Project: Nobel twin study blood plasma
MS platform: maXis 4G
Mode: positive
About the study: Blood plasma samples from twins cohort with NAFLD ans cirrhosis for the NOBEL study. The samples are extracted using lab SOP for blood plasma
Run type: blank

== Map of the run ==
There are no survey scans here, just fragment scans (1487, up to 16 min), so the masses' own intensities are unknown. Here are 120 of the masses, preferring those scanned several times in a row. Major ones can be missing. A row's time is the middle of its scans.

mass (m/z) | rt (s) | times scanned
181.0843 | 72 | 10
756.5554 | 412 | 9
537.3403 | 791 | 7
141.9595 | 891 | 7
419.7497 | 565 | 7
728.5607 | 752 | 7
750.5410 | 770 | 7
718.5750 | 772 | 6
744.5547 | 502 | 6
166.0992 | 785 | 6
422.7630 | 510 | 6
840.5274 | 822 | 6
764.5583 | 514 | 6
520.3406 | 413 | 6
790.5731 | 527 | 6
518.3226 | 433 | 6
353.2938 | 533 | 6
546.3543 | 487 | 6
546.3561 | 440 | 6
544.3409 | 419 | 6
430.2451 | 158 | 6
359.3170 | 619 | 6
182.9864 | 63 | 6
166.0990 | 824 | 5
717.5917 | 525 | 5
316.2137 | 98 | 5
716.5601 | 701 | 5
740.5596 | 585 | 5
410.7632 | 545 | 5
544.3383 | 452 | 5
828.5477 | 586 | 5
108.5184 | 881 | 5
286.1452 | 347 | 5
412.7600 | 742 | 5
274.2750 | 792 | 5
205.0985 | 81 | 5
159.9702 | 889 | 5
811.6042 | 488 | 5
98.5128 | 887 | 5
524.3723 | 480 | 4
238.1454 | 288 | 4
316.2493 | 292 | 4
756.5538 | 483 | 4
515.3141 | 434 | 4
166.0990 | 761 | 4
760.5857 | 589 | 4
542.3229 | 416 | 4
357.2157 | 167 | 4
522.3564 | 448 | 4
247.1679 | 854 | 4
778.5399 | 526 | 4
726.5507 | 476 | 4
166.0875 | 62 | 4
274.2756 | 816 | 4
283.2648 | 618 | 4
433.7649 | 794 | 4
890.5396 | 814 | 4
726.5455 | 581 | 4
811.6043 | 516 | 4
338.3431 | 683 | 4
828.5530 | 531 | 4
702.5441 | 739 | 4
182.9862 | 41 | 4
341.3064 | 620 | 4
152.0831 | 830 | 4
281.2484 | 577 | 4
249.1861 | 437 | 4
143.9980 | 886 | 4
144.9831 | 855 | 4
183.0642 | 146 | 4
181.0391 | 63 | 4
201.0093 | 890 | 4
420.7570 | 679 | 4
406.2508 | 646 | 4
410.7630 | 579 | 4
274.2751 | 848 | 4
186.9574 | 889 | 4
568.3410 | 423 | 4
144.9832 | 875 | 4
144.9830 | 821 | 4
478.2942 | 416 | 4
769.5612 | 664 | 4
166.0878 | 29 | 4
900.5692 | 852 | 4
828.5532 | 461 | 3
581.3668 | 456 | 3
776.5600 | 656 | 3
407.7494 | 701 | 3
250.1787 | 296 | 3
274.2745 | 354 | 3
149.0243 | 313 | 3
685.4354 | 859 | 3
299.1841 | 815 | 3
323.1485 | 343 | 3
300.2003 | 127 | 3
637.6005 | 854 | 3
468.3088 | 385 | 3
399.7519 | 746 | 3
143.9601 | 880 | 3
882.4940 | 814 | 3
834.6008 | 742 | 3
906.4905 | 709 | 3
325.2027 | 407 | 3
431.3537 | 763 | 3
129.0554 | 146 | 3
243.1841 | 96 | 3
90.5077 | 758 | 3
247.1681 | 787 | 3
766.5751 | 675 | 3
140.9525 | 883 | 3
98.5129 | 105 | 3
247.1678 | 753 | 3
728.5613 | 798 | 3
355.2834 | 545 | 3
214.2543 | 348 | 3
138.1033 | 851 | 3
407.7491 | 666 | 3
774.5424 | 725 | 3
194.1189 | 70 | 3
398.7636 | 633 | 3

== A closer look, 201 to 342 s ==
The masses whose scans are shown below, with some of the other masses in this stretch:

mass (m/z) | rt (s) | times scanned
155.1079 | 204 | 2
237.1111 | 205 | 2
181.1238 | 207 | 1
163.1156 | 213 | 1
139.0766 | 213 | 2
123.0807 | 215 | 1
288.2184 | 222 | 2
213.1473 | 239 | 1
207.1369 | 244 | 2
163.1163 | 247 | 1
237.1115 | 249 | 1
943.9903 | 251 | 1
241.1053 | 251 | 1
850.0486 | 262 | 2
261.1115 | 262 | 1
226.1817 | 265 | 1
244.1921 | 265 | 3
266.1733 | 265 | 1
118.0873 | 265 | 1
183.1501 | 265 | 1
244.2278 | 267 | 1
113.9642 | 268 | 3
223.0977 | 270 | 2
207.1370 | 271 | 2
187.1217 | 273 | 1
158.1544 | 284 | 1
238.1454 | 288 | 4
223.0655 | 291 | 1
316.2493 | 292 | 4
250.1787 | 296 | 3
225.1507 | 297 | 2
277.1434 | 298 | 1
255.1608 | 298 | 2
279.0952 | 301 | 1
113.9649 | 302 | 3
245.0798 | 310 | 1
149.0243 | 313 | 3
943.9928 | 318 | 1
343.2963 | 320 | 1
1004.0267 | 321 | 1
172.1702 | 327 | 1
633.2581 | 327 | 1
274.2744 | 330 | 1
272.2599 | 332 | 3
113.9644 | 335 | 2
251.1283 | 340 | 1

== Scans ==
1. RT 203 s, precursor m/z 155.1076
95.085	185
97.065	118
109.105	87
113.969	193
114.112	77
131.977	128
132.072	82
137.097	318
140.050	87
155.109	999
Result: Neutral losses: H2O to 137.097. Small ions: 137.097 C9H13O+, 97.065 C6H9O+, 95.085 C7H11+. Formula: undetermined. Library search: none.

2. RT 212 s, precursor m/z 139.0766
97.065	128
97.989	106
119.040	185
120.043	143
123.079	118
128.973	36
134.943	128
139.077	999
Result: Neutral losses: C2H2O to 97.065. Small ions: 97.065 C6H9O+. Formula: undetermined. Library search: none.

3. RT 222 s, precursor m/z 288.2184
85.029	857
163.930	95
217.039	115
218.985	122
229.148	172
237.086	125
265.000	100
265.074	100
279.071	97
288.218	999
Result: Ion formula C15H30NO4+; adduct and structure open.

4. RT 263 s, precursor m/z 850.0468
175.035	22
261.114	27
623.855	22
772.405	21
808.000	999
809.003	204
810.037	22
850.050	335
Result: Tentative composition C36H25KN7O10S3+. Confidence 0.57.
Peak formulas, by exact mass: 808.000: C33H19KN7O10S3+ (loss of C3H6); 850.050: precursor

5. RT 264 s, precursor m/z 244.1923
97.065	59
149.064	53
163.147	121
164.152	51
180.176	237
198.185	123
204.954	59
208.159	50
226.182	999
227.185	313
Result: Ion formula C13H26NO3+; adduct and structure open. This scan alone may not settle the call.

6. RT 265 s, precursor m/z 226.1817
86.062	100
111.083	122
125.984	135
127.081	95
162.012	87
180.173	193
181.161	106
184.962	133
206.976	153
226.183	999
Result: Neutral losses: CH3NO to 181.161. Formula: undetermined. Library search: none.

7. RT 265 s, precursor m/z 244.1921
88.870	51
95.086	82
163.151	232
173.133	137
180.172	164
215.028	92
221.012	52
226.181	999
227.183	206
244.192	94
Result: Ion formula C13H26NO3+; adduct and structure open. This scan alone may not settle the call.

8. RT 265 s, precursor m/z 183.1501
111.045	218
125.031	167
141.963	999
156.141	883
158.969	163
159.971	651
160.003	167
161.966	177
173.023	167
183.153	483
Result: Ion formula C10H19N2O+; adduct and structure open. This scan alone may not settle the call. Much of the strong signal is not assigned to this ion.

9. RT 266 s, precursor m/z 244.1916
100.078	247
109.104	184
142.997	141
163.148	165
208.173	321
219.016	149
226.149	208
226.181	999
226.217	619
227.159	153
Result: Tentative composition C13H26NO3+.

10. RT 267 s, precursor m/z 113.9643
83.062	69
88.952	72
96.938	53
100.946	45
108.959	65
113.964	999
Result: Likely inorganic or metal-containing ion. Confidence 0.65.

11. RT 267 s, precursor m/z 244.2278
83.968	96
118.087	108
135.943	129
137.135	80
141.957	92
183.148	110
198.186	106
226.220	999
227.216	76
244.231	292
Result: Tentative composition C14H30NO2+. This scan alone may not settle the call.

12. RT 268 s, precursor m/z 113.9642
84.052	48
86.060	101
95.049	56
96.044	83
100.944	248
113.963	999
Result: Reads as iron adduct ion (FeC2H4NO+). This scan alone may not settle the call. Confidence 0.94.

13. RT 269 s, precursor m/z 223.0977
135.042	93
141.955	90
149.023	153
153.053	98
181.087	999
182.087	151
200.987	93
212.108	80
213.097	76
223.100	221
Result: Tentative composition C12H15O4+. This scan alone may not settle the call.

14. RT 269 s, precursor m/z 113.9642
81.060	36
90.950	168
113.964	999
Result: Reads as iron adduct ion (FeC2H4NO+). This scan alone may not settle the call. Confidence 0.94.

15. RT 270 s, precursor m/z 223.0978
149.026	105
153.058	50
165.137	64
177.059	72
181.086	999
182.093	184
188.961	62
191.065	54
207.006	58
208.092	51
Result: Ion formula C12H15O4+; adduct and structure open. This scan alone may not settle the call. Confidence 0.96.
Peak formulas, by exact mass: 181.086: C10H13O3+ (loss of C2H2O); 182.093: C10H14O3+•

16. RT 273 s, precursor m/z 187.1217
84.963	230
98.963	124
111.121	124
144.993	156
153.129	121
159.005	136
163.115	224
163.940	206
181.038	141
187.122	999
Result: Tentative composition C10H16N2Na+. This ion alone may not settle the call. Much of the strong signal is not assigned to this ion.

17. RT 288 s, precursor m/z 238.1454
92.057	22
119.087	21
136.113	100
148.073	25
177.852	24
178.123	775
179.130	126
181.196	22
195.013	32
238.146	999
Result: Neutral losses: C2H4O2 to 178.123. Small ions: 136.113 C9H14N+. Formula: undetermined. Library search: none.

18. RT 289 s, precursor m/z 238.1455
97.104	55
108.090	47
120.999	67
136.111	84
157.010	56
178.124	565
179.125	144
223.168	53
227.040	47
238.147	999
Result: Neutral losses: C2H4O2 to 178.124. Formula: undetermined. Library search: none.

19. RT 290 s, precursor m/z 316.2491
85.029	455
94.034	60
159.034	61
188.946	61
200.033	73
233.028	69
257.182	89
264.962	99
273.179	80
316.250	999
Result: Ion formula C17H34NO4+; adduct and structure open. This scan alone may not settle the call.

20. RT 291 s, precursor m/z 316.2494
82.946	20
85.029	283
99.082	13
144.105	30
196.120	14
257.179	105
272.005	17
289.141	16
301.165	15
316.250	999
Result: Ion formula C17H34NO4+; adduct and structure open. Confidence 0.98. Class: Fatty Acyls. This scan alone may not settle the call.
Peak formulas, by exact mass: 85.029: C4H5O2+; 316.250: precursor

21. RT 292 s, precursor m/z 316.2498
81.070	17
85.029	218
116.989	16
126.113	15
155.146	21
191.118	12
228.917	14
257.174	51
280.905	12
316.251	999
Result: Small ions: 85.029 C4H5O2+, 81.070 C6H9+. Ranked ion formulas (unconfirmed): C17H34NO4+, score 0.11. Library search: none.

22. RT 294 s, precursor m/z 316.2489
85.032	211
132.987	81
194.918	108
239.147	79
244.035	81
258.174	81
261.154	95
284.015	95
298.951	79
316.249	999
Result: Ion formula C17H34NO4+; adduct and structure open. This scan alone may not settle the call.

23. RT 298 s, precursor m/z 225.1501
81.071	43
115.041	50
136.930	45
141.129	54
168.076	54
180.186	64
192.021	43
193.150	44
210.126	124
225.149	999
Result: Formula: undetermined. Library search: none.

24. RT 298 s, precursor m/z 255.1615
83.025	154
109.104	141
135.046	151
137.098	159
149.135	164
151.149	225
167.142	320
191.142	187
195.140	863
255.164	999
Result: Neutral losses: C2H4O2 to 195.140, C6H10O4 to 109.104. Formula: undetermined. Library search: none.

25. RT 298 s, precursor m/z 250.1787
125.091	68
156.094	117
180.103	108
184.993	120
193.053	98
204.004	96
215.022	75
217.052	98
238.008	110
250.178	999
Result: Ion formula C13H25NNaO2+; adduct and structure open. This ion alone may not settle the call.

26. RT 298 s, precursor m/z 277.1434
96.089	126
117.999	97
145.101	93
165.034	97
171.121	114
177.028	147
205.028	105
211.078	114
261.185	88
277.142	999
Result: Ion formula C16H21O4+; adduct and structure open. This scan alone may not settle the call.

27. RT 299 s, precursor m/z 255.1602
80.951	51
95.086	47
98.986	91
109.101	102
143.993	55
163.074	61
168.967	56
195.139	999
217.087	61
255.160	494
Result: Ion formula C14H23O4+; adduct and structure open. This scan alone may not settle the call.

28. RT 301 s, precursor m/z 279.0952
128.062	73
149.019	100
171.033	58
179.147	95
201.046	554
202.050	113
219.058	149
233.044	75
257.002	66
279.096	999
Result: Formula: undetermined. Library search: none.

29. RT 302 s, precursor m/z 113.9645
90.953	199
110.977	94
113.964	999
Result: Likely inorganic or metal-containing ion. This scan alone may not settle the call. Confidence 0.77.

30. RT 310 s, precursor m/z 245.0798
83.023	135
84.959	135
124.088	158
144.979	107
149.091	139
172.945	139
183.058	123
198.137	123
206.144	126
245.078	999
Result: Tentative composition C12H14NaO4+. This ion alone may not settle the call.

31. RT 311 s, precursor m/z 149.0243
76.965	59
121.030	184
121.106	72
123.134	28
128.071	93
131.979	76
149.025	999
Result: Neutral losses: CO to 121.030. Formula: undetermined. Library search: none.

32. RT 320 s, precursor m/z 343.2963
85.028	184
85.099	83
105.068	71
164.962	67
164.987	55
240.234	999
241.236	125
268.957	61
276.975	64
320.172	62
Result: Tentative composition C19H39N2O3+.

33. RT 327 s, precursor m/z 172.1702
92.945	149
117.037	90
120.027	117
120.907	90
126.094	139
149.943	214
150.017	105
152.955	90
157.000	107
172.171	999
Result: Formula: undetermined. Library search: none.

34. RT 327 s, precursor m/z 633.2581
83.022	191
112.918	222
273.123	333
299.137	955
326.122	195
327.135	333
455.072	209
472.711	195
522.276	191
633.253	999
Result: Formula: undetermined. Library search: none.

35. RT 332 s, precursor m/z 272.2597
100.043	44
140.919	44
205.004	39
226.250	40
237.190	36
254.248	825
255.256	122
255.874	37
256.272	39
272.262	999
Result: Neutral losses: H2O to 254.248. Ranked ion formulas (unconfirmed): C16H34NO2+, score 0.70. If right, neutral C16H33NO2, [M+H]+. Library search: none.

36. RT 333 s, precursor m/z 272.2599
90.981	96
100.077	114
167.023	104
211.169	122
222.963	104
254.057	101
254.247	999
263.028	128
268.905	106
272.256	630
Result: Ranked ion formulas (unconfirmed): C16H34NO2+, score 0.12. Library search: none.

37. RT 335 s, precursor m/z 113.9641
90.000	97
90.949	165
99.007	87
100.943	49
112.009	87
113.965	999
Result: Likely inorganic or metal-containing ion. This scan alone may not settle the call. Confidence 0.71.

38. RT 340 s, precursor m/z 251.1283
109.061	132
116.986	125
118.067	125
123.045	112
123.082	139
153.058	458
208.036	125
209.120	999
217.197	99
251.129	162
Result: Tentative composition C14H19O4+. Much of the strong signal is not assigned to this ion.

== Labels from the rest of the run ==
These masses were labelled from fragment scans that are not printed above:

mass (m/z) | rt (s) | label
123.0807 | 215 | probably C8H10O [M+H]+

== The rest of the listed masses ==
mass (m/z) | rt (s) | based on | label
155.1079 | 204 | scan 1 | not assigned
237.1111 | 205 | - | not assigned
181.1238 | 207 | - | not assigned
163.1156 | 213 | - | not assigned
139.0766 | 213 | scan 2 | not assigned
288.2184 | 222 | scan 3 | probably C15H30NO4+
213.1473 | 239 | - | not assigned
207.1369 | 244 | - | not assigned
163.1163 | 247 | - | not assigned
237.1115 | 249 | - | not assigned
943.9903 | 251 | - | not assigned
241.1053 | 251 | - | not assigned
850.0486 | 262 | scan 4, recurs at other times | tentatively C36H25KN7O10S3+ (perhaps background, or a peak's tail)
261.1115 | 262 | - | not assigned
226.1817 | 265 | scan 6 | not assigned
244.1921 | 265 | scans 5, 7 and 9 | probably C13H26NO3+
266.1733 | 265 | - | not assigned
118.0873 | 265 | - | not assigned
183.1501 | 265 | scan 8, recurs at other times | probably C10H19N2O+ (the spectrum may be mixed) (perhaps background, or a peak's tail)
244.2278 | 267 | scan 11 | tentatively C14H30NO2+
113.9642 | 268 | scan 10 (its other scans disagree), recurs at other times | probably an inorganic or metal-containing ion (perhaps background, or a peak's tail)
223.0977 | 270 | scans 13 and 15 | tentatively C12H15O4+
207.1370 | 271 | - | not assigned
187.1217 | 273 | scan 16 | tentatively C10H16N2Na+ (the spectrum may be mixed)
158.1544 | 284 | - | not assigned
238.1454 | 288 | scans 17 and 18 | not assigned
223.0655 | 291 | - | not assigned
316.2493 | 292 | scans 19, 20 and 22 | probably C17H34NO4+
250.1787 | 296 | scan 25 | probably C13H25NNaO2+
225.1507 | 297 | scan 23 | not assigned
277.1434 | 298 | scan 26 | probably C16H21O4+
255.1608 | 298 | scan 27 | probably C14H23O4+
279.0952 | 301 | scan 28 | not assigned
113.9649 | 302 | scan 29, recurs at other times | probably an inorganic or metal-containing ion (perhaps background, or a peak's tail)
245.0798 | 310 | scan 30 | tentatively C12H14NaO4+
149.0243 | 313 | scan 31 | not assigned
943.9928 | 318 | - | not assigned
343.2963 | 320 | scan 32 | tentatively C19H39N2O3+
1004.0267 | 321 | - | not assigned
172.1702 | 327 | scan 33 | not assigned
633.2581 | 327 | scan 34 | not assigned
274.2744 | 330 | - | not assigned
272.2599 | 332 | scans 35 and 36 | not assigned
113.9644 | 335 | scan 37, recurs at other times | probably an inorganic or metal-containing ion (perhaps background, or a peak's tail)
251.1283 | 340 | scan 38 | tentatively C14H19O4+ (the spectrum may be mixed)